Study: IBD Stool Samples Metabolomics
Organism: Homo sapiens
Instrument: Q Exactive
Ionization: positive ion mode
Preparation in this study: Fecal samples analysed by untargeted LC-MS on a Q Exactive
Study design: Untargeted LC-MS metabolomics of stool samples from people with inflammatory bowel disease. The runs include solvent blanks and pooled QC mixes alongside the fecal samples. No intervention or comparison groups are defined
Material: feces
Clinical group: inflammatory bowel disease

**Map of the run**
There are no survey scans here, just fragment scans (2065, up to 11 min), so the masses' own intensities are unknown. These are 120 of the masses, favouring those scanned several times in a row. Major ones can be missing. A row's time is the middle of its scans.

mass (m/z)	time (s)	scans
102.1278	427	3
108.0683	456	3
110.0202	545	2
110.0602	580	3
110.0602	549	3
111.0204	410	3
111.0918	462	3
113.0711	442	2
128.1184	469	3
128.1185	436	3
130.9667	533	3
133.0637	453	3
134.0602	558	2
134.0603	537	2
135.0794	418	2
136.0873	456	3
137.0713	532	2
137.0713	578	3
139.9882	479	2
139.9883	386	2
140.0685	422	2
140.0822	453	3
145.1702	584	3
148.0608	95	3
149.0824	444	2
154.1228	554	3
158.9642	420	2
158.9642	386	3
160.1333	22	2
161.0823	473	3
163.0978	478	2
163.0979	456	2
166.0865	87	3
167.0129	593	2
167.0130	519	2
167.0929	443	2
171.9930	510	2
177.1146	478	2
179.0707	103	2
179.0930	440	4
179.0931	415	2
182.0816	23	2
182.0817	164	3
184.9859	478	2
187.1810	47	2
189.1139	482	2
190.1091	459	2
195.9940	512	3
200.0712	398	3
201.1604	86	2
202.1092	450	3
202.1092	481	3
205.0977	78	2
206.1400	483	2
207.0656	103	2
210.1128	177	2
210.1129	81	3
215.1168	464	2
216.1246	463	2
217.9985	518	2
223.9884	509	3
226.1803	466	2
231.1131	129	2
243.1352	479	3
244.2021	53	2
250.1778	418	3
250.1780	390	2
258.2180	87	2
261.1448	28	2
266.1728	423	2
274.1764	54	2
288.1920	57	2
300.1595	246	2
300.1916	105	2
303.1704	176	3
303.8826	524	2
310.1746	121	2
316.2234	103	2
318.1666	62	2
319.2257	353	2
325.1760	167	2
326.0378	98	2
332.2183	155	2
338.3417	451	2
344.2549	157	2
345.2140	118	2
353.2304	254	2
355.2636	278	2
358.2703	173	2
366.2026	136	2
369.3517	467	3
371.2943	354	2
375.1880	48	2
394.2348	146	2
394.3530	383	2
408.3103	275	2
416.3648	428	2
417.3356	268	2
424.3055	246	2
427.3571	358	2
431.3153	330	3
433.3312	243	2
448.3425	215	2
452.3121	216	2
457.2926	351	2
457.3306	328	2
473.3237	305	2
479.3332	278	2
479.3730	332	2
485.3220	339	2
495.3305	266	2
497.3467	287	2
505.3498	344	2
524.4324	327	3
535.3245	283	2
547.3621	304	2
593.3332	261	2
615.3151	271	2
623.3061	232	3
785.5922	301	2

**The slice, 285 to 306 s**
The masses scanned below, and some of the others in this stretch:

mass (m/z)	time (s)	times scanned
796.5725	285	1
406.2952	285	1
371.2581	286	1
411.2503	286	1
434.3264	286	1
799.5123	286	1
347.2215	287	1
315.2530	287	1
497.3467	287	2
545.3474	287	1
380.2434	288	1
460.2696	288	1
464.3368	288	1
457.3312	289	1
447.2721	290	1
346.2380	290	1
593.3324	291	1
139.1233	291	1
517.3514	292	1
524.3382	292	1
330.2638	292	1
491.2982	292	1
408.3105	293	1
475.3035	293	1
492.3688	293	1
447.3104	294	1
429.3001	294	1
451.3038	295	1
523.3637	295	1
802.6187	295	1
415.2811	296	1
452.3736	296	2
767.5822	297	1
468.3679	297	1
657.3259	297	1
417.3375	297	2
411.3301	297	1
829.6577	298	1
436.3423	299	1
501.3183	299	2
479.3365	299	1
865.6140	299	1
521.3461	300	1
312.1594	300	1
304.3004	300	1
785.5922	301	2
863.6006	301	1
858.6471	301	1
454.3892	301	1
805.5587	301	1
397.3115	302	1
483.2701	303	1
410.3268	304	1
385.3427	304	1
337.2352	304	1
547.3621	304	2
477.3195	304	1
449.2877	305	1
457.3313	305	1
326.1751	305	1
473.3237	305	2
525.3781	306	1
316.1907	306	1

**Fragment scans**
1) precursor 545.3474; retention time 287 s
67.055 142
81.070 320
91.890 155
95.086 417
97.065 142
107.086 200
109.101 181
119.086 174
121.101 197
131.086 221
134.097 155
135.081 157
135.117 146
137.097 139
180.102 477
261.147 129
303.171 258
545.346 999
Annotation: Tentative composition C32H49O7+. (p = 0.55).
Fragment ions: 67.055: C5H7+ | 81.070: C6H9+ | 95.086: C7H11+ | 97.065: C6H9O+ | 107.086: C8H11+ | 109.101: C8H13+ | 119.086: C9H11+ | 121.101: C9H13+ | 131.086: C10H11+ | 135.081: C9H11O+ | 135.117: C10H15+ | 137.097: C9H13O+ | 545.346: C32H49O7+ precursor

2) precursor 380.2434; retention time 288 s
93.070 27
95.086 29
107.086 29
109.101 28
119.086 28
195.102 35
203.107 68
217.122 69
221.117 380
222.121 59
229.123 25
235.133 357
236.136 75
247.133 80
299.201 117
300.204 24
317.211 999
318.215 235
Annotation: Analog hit: methyl (4aR)-5,6-dihydroxy-1,1-dimethyl-7-propan-2-yl-2,3,4,9,10,10a-hexahydrophenanthrene-4a-carboxylate | COC(=O)C12CCCC(C)(C)C1CCc1cc(C(C)C)c(O)c(O)c12 | [M+NH4]+ | delta +15.9949 | +O. (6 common, 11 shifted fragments) That gives C21H30O5 ([M+NH4]+). The formula is firmer than the structure.
Fragment ions: 95.086: C7H11+ | 109.101: C8H13+ | 195.102: C11H15O3+ loss of C10H19NO2 | 203.107: C13H15O2+ loss of C8H19NO3 | 217.122: C14H17O2+ loss of C7H17NO3 | 221.117: C13H17O3+ loss of C8H17NO2 | 235.133: C14H19O3+ loss of C7H15NO2 | 247.133: C15H19O3+ loss of C6H15NO2 | 317.211: C20H29O3+ loss of CH5NO2

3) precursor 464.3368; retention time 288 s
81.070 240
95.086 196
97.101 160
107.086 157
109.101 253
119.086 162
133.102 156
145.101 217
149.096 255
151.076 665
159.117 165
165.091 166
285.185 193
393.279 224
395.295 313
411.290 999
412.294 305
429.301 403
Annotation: Tentative composition C27H46NO5+. (p = 0.63).
Fragment ions: 81.070: C6H9+ | 95.086: C7H11+ | 97.101: C7H13+ | 107.086: C8H11+ | 109.101: C8H13+ | 119.086: C9H11+ | 133.102: C10H13+ | 145.101: C11H13+ | 149.096: C10H13O+ | 151.076: C9H11O2+ | 159.117: C12H15+ | 165.091: C10H13O2+ | 393.279: C27H37O2+ | 411.290: C27H39O3+ loss of 2 H2O + NH3 | 429.301: C27H41O4+ loss of H2O + NH3

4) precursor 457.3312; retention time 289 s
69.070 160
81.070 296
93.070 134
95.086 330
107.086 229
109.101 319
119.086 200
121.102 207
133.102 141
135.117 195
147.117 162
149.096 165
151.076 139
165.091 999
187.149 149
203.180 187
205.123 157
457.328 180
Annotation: The ion is C29H45O4+. (p = 1.00). Class: Prenol lipids.
Fragment ions: 69.070: C5H9+ | 81.070: C6H9+ | 93.070: C7H9+ | 95.086: C7H11+ | 107.086: C8H11+ | 109.101: C8H13+ | 119.086: C9H11+ | 121.102: C9H13+ | 133.102: C10H13+ | 135.117: C10H15+ | 147.117: C11H15+ | 149.096: C10H13O+ | 151.076: C9H11O2+ | 165.091: C10H13O2+ | 187.149: C14H19+ | 203.180: C15H23+ | 205.123: C13H17O2+ | 457.328: C29H45O4+ precursor

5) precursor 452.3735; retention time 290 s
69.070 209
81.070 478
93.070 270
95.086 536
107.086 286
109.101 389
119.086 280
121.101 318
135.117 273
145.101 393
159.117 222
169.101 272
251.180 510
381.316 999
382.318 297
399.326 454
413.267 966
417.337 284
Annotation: Likely formula C27H46O4 ([M+NH4]+, ion C27H50NO4+). (p = 0.87). Class: Steroids and steroid derivatives.
Fragment ions: 69.070: C5H9+ | 81.070: C6H9+ | 93.070: C7H9+ | 95.086: C7H11+ | 107.086: C8H11+ | 109.101: C8H13+ | 119.086: C9H11+ | 121.101: C9H13+ | 135.117: C10H15+ | 145.101: C11H13+ | 159.117: C12H15+ | 169.101: C13H13+ | 381.316: C27H41O+ | 399.326: C27H43O2+ loss of 2 H2O + NH3 | 417.337: C27H45O3+ loss of H2O + NH3
Chance of each structure for C27H46O4 [M+NH4]+: CC(CO)CCCC(C)C1CCC2C3C(O)C=C4CC(O)CCC4(C)C3CC(O)C12C (8%) | 5-Cholestene-3beta,7alpha,12alpha,25-tetrol, CC(CCCC(C)(C)O)C1CCC2C3C(O)C=C4CC(O)CCC4(C)C3CC(O)C12C (5%) | none of these (87%)

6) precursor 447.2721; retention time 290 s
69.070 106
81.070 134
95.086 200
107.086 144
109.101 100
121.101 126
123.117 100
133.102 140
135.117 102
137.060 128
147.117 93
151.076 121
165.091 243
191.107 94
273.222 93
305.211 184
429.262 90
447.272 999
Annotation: Likely formula C24H40O6 ([M+Na]+, ion C24H40NaO6+). This scan alone may not settle the call. (p = 0.86).
Fragment ions: 69.070: C5H9+ | 81.070: C6H9+ | 95.086: C7H11+ | 107.086: C8H11+ | 109.101: C8H13+ | 121.101: C9H13+ | 123.117: C9H15+ | 133.102: C10H13+ | 135.117: C10H15+ | 137.060: C8H9O2+ | 147.117: C11H15+ | 151.076: C9H11O2+ | 165.091: C10H13O2+ | 191.107: C12H15O2+ | 273.222: C19H29O+ loss of C5H11NaO5 | 305.211: C19H29O3+ loss of C5H11NaO3 | 429.262: C24H38NaO5+ loss of H2O | 447.272: C24H40NaO6+ precursor

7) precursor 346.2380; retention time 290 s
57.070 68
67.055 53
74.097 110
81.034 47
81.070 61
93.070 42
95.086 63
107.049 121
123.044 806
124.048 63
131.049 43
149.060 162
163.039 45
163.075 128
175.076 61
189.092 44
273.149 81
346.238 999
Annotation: Likely formula C21H31NO3 ([M+H]+, ion C21H32NO3+). (p = 0.75).
Fragment ions: 57.070: C4H9+ | 67.055: C5H7+ | 74.097: C4H12N+ | 81.034: C5H5O+ | 81.070: C6H9+ | 93.070: C7H9+ | 95.086: C7H11+ | 107.049: C7H7O+ | 123.044: C7H7O2+ | 131.049: C9H7O+ | 149.060: C9H9O2+ loss of C12H23NO | 163.039: C9H7O3+ loss of C12H25N | 163.075: C10H11O2+ loss of C11H21NO | 175.076: C11H11O2+ loss of C10H21NO | 189.092: C12H13O2+ loss of C9H19NO | 273.149: C17H21O3+ loss of C4H11N | 346.238: C21H32NO3+ precursor

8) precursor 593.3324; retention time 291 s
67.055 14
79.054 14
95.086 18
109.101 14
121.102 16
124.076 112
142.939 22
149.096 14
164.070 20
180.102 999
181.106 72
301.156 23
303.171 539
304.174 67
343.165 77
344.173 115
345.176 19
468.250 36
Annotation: Tentatively Urobilinogen, CCC1=C(C)C(Cc2[nH]c(Cc3[nH]c(CC4NC(=O)C(C)=C4CC)c(C)c3CCC(=O)O)c(CCC(=O)O)c2C)NC1=O (C33H44N4O6, [M+H]+). (p = 0.64). Class: Tetrapyrroles and derivatives.
Fragment ions: 124.076: C7H10NO+ | 180.102: C10H14NO2+ | 303.171: C17H23N2O3+ | 343.165: C19H23N2O4+ | 344.173: C19H24N2O4+•
Chance of each structure for C33H44N4O6 [M+H]+: Urobilinogen, CCC1=C(C)C(Cc2[nH]c(Cc3[nH]c(CC4NC(=O)C(C)=C4CC)c(C)c3CCC(=O)O)c(CCC(=O)O)c2C)NC1=O (64%) | CCC1=C(C)C(Cc2[nH]c(Cc3[nH]c(CC4NC(=O)C(CC)=C4C)c(C)c3CCC(=O)O)c(CCC(=O)O)c2C)NC1=O (6%) | none of these (30%)

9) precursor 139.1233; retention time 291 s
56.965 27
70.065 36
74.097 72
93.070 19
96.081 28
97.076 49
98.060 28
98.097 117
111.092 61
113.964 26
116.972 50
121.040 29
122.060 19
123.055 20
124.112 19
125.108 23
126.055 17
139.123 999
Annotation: Tentative composition C8H15N2+. (p = 0.88).
Fragment ions: 70.065: C4H8N+ loss of C4H7N | 74.097: C4H12N+ loss of C4H3N | 93.070: C7H9+ loss of CH6N2 | 96.081: C6H10N+ loss of C2H5N | 97.076: C5H9N2+ loss of C3H6 | 98.097: C6H12N+ loss of C2H3N | 111.092: C6H11N2+ loss of C2H4 | 125.108: C7H13N2+ loss of CH2 | 139.123: C8H15N2+ precursor

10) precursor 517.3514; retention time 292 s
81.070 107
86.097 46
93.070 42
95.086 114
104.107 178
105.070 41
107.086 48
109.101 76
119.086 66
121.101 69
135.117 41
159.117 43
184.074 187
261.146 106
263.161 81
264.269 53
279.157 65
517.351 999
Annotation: By mass alone: 159.117 C12H15+, 135.117 C10H15+, 121.101 C9H13+, 119.086 C9H11+, 109.101 C8H13+, 107.086 C8H11+, 105.070 C8H9+, 104.107 C5H14NO+, 95.086 C7H11+, 93.070 C7H9+, 86.097 C5H12N+, 81.070 C6H9+. No formula scored well. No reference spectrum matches.

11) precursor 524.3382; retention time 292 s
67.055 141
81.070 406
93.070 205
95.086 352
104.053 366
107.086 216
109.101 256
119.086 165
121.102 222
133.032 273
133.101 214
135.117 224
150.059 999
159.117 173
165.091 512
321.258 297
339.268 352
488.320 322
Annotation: Likely formula C29H49NO5S ([M+H]+, ion C29H50NO5S+). (p = 0.93). Class: Steroids and steroid derivatives.
Fragment ions: 67.055: C5H7+ | 81.070: C6H9+ | 93.070: C7H9+ | 95.086: C7H11+ | 104.053: C4H10NS+ | 107.086: C8H11+ | 109.101: C8H13+ | 119.086: C9H11+ | 121.102: C9H13+ | 133.032: C5H9O2S+ | 133.101: C10H13+ | 135.117: C10H15+ | 150.059: C5H12NO2S+ | 159.117: C12H15+ | 165.091: C10H13O2+ | 339.268: C24H35O+ | 488.320: C29H46NO3S+ loss of 2 H2O
Chance of each structure for C29H49NO5S [M+H]+: Met-DCA, CSCCC(NC(=O)CCC(C)C1CCC2C3CCC4CC(O)CCC4(C)C3CC(O)C12C)C(=O)O (22%) | none of these (78%)

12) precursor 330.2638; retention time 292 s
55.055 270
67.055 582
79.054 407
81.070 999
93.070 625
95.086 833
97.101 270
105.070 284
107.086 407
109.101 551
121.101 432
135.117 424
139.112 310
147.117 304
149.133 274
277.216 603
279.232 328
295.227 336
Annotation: The ion is C18H36NO4+. (p = 1.00). Class: Fatty Acyls.
Fragment ions: 55.055: C4H7+ | 67.055: C5H7+ | 79.054: C6H7+ | 81.070: C6H9+ | 93.070: C7H9+ | 95.086: C7H11+ | 97.101: C7H13+ | 105.070: C8H9+ | 107.086: C8H11+ | 109.101: C8H13+ | 121.101: C9H13+ | 135.117: C10H15+ | 139.112: C9H15O+ loss of C9H21NO3 | 147.117: C11H15+ | 149.133: C11H17+ | 277.216: C18H29O2+ loss of 2 H2O + NH3 | 295.227: C18H31O3+ loss of H2O + NH3

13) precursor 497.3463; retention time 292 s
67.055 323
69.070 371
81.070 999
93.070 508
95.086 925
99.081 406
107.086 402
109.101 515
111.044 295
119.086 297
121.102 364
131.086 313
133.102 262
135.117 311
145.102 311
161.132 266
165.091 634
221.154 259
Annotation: Likely formula C28H48O7 ([M+H]+, ion C28H49O7+). This scan alone may not settle the call. (p = 0.70).
Fragment ions: 67.055: C5H7+ | 69.070: C5H9+ | 81.070: C6H9+ | 93.070: C7H9+ | 95.086: C7H11+ | 99.081: C6H11O+ | 107.086: C8H11+ | 109.101: C8H13+ | 111.044: C6H7O2+ | 119.086: C9H11+ | 121.102: C9H13+ | 131.086: C10H11+ | 133.102: C10H13+ | 135.117: C10H15+ | 145.102: C11H13+ | 161.132: C12H17+ | 165.091: C10H13O2+ | 221.154: C14H21O2+

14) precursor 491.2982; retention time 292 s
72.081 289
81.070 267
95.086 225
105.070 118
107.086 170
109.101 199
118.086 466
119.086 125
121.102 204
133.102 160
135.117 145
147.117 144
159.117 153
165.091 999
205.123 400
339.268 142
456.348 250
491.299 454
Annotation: Tentative composition C26H44NaO7+. This ion alone may not settle the call. (p = 0.76).
Fragment ions: 81.070: C6H9+ | 95.086: C7H11+ | 105.070: C8H9+ | 107.086: C8H11+ | 109.101: C8H13+ | 119.086: C9H11+ | 121.102: C9H13+ | 133.102: C10H13+ | 135.117: C10H15+ | 147.117: C11H15+ | 159.117: C12H15+ | 165.091: C10H13O2+ | 205.123: C13H17O2+ | 339.268: C24H35O+ | 491.299: C26H44NaO7+ precursor

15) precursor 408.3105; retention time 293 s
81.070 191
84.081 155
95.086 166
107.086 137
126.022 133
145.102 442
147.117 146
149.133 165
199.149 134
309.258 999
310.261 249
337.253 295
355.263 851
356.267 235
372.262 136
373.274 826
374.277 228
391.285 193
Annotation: The ion is C24H42NO4+. (p = 1.00). Class: Steroids and steroid derivatives.
Fragment ions: 81.070: C6H9+ | 95.086: C7H11+ | 107.086: C8H11+ | 145.102: C11H13+ | 147.117: C11H15+ | 149.133: C11H17+ | 199.149: C15H19+ | 309.258: C23H33+ | 337.253: C24H33O+ | 355.263: C24H35O2+ loss of 2 H2O + NH3 | 373.274: C24H37O3+ loss of H2O + NH3 | 391.285: C24H39O4+ loss of NH3

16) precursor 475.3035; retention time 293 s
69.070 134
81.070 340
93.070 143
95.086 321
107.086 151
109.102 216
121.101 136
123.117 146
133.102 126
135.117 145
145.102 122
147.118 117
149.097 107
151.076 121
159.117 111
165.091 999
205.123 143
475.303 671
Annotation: By mass alone: 165.091 C10H13O2+, 159.117 C12H15+, 151.076 C9H11O2+, 149.097 C10H13O+, 147.118 C11H15+, 145.102 C11H13+, 135.117 C10H15+, 123.117 C9H15+, 121.101 C9H13+, 109.102 C8H13+, 107.086 C8H11+, 95.086 C7H11+, 93.070 C7H9+, 81.070 C6H9+, 69.070 C5H9+. Candidate ion formulas, none certain: C26H44NaO6+ 0.32. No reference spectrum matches.

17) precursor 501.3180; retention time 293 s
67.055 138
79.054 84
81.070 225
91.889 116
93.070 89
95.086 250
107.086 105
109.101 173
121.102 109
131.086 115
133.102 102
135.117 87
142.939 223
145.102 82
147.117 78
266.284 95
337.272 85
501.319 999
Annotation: Tentative composition C28H46NaO6+. This ion alone may not settle the call. (p = 0.53).
Fragment ions: 67.055: C5H7+ | 79.054: C6H7+ | 81.070: C6H9+ | 93.070: C7H9+ | 95.086: C7H11+ | 107.086: C8H11+ | 109.101: C8H13+ | 121.102: C9H13+ | 131.086: C10H11+ | 133.102: C10H13+ | 135.117: C10H15+ | 145.102: C11H13+ | 147.117: C11H15+ | 337.272: C19H38NaO3+ loss of C9H8O3 | 501.319: C28H46NaO6+ precursor

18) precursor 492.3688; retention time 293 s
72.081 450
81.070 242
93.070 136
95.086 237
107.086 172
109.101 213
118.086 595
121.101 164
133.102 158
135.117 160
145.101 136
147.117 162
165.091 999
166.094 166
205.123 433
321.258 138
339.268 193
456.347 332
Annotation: [M+H]+ of C29H49NO5; a weak lead is Val-UDCA, CC(C)C(NC(=O)CCC(C)C1CCC2C3C(O)CC4CC(O)CCC4(C)C3CCC12C)C(=O)O or something close to it. (p = 0.68). Class: Steroids and steroid derivatives.
Fragment ions: 72.081: C4H10N+ | 81.070: C6H9+ | 93.070: C7H9+ | 95.086: C7H11+ | 107.086: C8H11+ | 109.101: C8H13+ | 118.086: C5H12NO2+ | 121.101: C9H13+ | 133.102: C10H13+ | 135.117: C10H15+ | 145.101: C11H13+ | 147.117: C11H15+ | 165.091: C10H13O2+ | 205.123: C13H17O2+ | 456.347: C29H46NO3+ loss of 2 H2O

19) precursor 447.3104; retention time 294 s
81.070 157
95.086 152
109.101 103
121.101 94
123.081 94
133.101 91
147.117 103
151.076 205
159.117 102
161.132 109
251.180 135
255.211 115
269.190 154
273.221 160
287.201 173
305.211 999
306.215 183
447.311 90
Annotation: Tentative composition C27H43O5+. (p = 0.75).
Fragment ions: 81.070: C6H9+ | 95.086: C7H11+ | 109.101: C8H13+ | 121.101: C9H13+ | 123.081: C8H11O+ | 133.101: C10H13+ | 147.117: C11H15+ | 151.076: C9H11O2+ | 159.117: C12H15+ | 161.132: C12H17+ | 255.211: C19H27+ loss of C8H16O5 | 269.190: C19H25O+ loss of C8H18O4 | 273.221: C19H29O+ loss of C8H14O4 | 287.201: C19H27O2+ loss of C8H16O3 | 305.211: C19H29O3+ loss of C8H14O2 | 447.311: C27H43O5+ precursor

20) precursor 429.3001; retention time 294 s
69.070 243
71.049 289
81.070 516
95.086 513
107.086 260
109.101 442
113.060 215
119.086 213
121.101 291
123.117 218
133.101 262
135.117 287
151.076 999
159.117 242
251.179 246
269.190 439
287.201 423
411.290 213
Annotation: The ion is C27H41O4+. (p = 1.00).
Fragment ions: 69.070: C5H9+ | 71.049: C4H7O+ | 81.070: C6H9+ | 95.086: C7H11+ | 107.086: C8H11+ | 109.101: C8H13+ | 113.060: C6H9O2+ | 119.086: C9H11+ | 121.101: C9H13+ | 123.117: C9H15+ | 133.101: C10H13+ | 135.117: C10H15+ | 151.076: C9H11O2+ | 159.117: C12H15+ | 251.179: C19H23+ loss of C8H18O4 | 269.190: C19H25O+ loss of C8H16O3 | 287.201: C19H27O2+ loss of C8H14O2 | 411.290: C27H39O3+ loss of H2O

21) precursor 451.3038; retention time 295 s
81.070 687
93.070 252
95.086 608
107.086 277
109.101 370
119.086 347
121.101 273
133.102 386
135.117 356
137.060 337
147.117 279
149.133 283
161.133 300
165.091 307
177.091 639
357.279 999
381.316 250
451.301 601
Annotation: By mass alone: 161.133 C12H17+, 149.133 C11H17+, 147.117 C11H15+, 137.060 C8H9O2+, 135.117 C10H15+, 133.102 C10H13+, 121.101 C9H13+, 119.086 C9H11+, 109.101 C8H13+, 107.086 C8H11+, 95.086 C7H11+, 93.070 C7H9+, 81.070 C6H9+. No formula scored well. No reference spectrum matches.

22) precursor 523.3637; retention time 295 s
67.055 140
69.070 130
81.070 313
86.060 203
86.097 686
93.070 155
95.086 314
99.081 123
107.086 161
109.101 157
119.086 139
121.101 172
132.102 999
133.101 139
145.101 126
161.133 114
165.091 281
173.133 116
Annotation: By mass alone: 173.133 C13H17+, 165.091 C10H13O2+, 161.133 C12H17+, 145.101 C11H13+, 133.101 C10H13+, 132.102 C6H14NO2+, 121.101 C9H13+, 119.086 C9H11+, 109.101 C8H13+, 107.086 C8H11+, 99.081 C6H11O+, 95.086 C7H11+, 93.070 C7H9+, 86.097 C5H12N+, 86.060 C4H8NO+, 81.070 C6H9+, 69.070 C5H9+, 67.055 C5H7+. No formula scored well. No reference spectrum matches.

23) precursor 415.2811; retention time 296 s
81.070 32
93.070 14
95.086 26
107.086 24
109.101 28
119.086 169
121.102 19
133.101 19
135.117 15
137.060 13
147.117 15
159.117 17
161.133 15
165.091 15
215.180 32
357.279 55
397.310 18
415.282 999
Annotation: Tentatively Deoxycholic acid, CC(CCC(=O)O)C1CCC2C3CCC4CC(O)CCC4(C)C3CC(O)C12C (C24H40O4, [M+Na]+). (p = 0.63).
Fragment ions: 81.070: C6H9+ | 93.070: C7H9+ | 95.086: C7H11+ | 107.086: C8H11+ | 109.101: C8H13+ | 119.086: C9H11+ | 121.102: C9H13+ | 133.101: C10H13+ | 135.117: C10H15+ | 137.060: C8H9O2+ | 147.117: C11H15+ | 159.117: C12H15+ | 161.133: C12H17+ | 165.091: C10H13O2+ | 215.180: C16H23+ | 357.279: C24H37O2+ | 415.282: C24H40NaO4+ precursor
Chance of each structure for C24H40O4 [M+Na]+: Deoxycholic acid, CC(CCC(=O)O)C1CCC2C3CCC4CC(O)CCC4(C)C3CC(O)C12C (63%) | none of these (37%)

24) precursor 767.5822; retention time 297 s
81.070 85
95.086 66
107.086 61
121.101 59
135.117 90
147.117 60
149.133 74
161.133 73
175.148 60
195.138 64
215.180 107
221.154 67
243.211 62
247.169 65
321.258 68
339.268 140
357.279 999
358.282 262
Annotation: [M+H]+ of C48H78O7; a weak lead is CC(CCC(=O)OC1CCC2(C)C(CCC3C2CC(O)C2(C)C(C(C)CCC(=O)O)CCC32)C1)C1CCC2C3CCC4CC(O)CCC4(C)C3CC(O)C12C or something close to it. (p = 0.51). Class: Steroids and steroid derivatives.
Fragment ions: 81.070: C6H9+ | 95.086: C7H11+ | 107.086: C8H11+ | 121.101: C9H13+ | 135.117: C10H15+ | 147.117: C11H15+ | 149.133: C11H17+ | 161.133: C12H17+ | 175.148: C13H19+ | 195.138: C12H19O2+ | 215.180: C16H23+ | 221.154: C14H21O2+ | 243.211: C18H27+ | 247.169: C16H23O2+ | 321.258: C24H33+ | 339.268: C24H35O+ | 357.279: C24H37O2+

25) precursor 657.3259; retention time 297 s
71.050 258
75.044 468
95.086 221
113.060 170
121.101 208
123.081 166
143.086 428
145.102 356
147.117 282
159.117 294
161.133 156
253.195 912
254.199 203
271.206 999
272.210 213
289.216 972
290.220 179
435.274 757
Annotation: By mass alone: 161.133 C12H17+, 159.117 C12H15+, 147.117 C11H15+, 145.102 C11H13+, 143.086 C11H11+, 123.081 C8H11O+, 121.101 C9H13+, 113.060 C6H9O2+, 95.086 C7H11+, 75.044 C3H7O2+, 71.050 C4H7O+. No formula scored well. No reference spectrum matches.

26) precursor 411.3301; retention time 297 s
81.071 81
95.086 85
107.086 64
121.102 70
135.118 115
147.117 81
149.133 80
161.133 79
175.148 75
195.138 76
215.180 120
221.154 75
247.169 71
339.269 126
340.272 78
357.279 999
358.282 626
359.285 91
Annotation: [M+NH4]+ of C24H40O4; a weak lead is ChenoDeoxyCholic acid, CC(CCC(=O)O)C1CCC2C3C(O)CC4CC(O)CCC4(C)C3CCC12C or something close to it. What was isolated is the M+1 isotope of that ion. (p = 0.65)

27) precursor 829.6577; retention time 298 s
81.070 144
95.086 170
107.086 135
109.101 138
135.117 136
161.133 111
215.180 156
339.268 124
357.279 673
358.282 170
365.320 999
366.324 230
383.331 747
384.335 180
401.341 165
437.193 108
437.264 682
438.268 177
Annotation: By mass alone: 161.133 C12H17+, 135.117 C10H15+, 109.101 C8H13+, 107.086 C8H11+, 95.086 C7H11+, 81.070 C6H9+. No formula scored well. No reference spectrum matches.

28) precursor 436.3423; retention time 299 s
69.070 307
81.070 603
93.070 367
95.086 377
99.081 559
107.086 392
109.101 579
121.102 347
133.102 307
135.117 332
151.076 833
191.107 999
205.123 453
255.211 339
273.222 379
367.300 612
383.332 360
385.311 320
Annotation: The ion is C26H46NO4+. (p = 0.99).
Fragment ions: 69.070: C5H9+ | 81.070: C6H9+ | 93.070: C7H9+ | 95.086: C7H11+ | 99.081: C6H11O+ | 107.086: C8H11+ | 109.101: C8H13+ | 121.102: C9H13+ | 133.102: C10H13+ | 135.117: C10H15+ | 151.076: C9H11O2+ | 191.107: C12H15O2+ | 205.123: C13H17O2+ | 273.222: C19H29O+ loss of C7H17NO3

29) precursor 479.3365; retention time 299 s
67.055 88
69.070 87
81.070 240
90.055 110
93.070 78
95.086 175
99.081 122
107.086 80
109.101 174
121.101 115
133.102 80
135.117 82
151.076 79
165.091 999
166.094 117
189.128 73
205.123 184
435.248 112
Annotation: Likely formula C28H46O6 ([M+H]+, ion C28H47O6+). (p = 0.80).
Fragment ions: 67.055: C5H7+ | 69.070: C5H9+ | 81.070: C6H9+ | 93.070: C7H9+ | 95.086: C7H11+ | 99.081: C6H11O+ | 107.086: C8H11+ | 109.101: C8H13+ | 121.101: C9H13+ | 133.102: C10H13+ | 135.117: C10H15+ | 151.076: C9H11O2+ | 165.091: C10H13O2+ | 189.128: C13H17O+ | 205.123: C13H17O2+

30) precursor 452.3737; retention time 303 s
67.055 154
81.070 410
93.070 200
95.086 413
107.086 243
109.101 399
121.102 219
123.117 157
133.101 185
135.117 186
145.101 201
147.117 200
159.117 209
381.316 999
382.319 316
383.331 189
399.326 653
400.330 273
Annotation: Likely formula C27H46O4 ([M+NH4]+, ion C27H50NO4+). (p = 0.94). Class: Steroids and steroid derivatives.
Fragment ions: 67.055: C5H7+ | 81.070: C6H9+ | 93.070: C7H9+ | 95.086: C7H11+ | 107.086: C8H11+ | 109.101: C8H13+ | 121.102: C9H13+ | 123.117: C9H15+ | 133.101: C10H13+ | 135.117: C10H15+ | 145.101: C11H13+ | 147.117: C11H15+ | 159.117: C12H15+ | 381.316: C27H41O+ | 399.326: C27H43O2+ loss of 2 H2O + NH3
Chance of each structure for C27H46O4 [M+NH4]+: 3alpha,7alpha,12alpha-trihydroxy-5beta-cholestan-26-al, CC(C=O)CCCC(C)C1CCC2C3C(O)CC4CC(O)CCC4(C)C3CC(O)C12C (12%) | 5-Cholestene-3beta,7alpha,12alpha,25-tetrol, CC(CCCC(C)(C)O)C1CCC2C3C(O)C=C4CC(O)CCC4(C)C3CC(O)C12C (4%) | CC(CCC(O)C(C)(C)O)C1CCC2C3C(O)CC4CC(=O)CCC4(C)C3CCC12C (3%) | none of these (81%)

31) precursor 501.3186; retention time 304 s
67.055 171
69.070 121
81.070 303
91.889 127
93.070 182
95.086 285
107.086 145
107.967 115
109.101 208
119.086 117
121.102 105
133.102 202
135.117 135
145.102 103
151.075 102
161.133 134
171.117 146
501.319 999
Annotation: Elutes with scan 29, and the two masses fit one molecule, C28H46O6, as [M+H]+ there and [M+Na]+ here. That would make the ion C28H46NaO6+.
Fragment ions: 67.055: C5H7+ | 69.070: C5H9+ | 81.070: C6H9+ | 93.070: C7H9+ | 95.086: C7H11+ | 107.086: C8H11+ | 109.101: C8H13+ | 119.086: C9H11+ | 121.102: C9H13+ | 133.102: C10H13+ | 135.117: C10H15+ | 145.102: C11H13+ | 151.075: C9H11O2+ | 161.133: C12H17+ | 171.117: C13H15+ | 501.319: C28H46NaO6+ precursor

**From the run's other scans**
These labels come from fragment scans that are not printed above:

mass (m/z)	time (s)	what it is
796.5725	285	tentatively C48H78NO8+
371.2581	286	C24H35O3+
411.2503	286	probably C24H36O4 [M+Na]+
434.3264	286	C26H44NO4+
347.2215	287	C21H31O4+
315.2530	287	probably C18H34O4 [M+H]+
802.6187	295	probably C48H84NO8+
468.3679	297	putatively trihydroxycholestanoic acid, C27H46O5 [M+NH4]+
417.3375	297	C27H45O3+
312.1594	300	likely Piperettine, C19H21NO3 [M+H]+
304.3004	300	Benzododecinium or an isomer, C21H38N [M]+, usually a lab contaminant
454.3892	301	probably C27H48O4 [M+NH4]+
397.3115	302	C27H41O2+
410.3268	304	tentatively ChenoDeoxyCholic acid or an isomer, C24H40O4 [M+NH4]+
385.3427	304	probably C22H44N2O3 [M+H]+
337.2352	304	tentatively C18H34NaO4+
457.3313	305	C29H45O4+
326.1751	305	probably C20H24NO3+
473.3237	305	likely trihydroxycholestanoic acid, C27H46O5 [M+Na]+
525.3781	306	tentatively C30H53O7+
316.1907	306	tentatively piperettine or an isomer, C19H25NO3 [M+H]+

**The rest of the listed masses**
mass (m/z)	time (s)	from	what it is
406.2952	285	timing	probably [M+NH4]+ of the molecule that gives 411.2503 (C24H36O4)
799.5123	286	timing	probably [2M+Na]+ of the molecule that gives 411.2503 (C24H36O4)
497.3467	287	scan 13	probably C28H48O7 [M+H]+
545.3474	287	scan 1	tentatively C32H49O7+
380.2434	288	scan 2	probably C21H30O5 [M+NH4]+
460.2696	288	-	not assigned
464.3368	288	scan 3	tentatively C27H46NO5+
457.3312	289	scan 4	C29H45O4+
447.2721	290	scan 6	probably C24H40O6 [M+Na]+
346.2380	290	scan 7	probably C21H31NO3 [M+H]+
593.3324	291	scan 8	tentatively Urobilinogen, C33H44N4O6 [M+H]+
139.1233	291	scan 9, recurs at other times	tentatively C8H15N2+ (perhaps background, or a peak's tail)
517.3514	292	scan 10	not assigned
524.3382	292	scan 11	probably C29H49NO5S [M+H]+
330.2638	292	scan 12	C18H36NO4+
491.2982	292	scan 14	tentatively C26H44NaO7+
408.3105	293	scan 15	C24H42NO4+
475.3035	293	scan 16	not assigned
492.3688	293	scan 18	tentatively Val-UDCA or an isomer, C29H49NO5 [M+H]+
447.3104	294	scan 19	tentatively C27H43O5+
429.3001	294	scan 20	C27H41O4+
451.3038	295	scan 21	not assigned
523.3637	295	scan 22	not assigned
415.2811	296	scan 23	tentatively Deoxycholic acid, C24H40O4 [M+Na]+
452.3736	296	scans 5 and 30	probably C27H46O4 [M+NH4]+
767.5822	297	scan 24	tentatively CC(CCC(=O)OC1CCC2(C)C(CCC3C2CC(O)C2(C)C(C(C)CCC(=O)O)CCC32)C1)C1CCC2C3CCC4CC(O)CCC4(C)C3CC(O)C12C or an isomer, C48H78O7 [M+H]+
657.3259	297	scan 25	not assigned
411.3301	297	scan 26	perhaps an isotope peak of C24H44NO4+
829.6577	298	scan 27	not assigned
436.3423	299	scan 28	C26H46NO4+
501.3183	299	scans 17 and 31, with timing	probably [M+Na]+ of the molecule that gives 479.3365 (C28H46O6)
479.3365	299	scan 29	probably C28H46O6 [M+H]+
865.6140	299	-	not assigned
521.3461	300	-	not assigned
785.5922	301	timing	probably [2M+H]+ of the molecule that gives 410.3268 (tentatively ChenoDeoxyCholic acid or an isomer)
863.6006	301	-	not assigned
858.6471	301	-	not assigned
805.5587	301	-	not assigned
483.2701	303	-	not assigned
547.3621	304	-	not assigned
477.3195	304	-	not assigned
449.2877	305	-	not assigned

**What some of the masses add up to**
- At 286 s, 3 masses probably come from one molecule, C24H36O4: 411.2503 [M+Na]+, 406.2952 [M+NH4]+ and 799.5123 [2M+Na]+.
- At 299 s, 2 masses probably come from one molecule, C28H46O6: 479.3365 [M+H]+ and 501.3183 [M+Na]+.
- At 304 s, 2 masses probably come from one molecule, tentatively ChenoDeoxyCholic acid or an isomer (C24H40O4): 410.3268 [M+NH4]+ and 785.5922 [2M+H]+.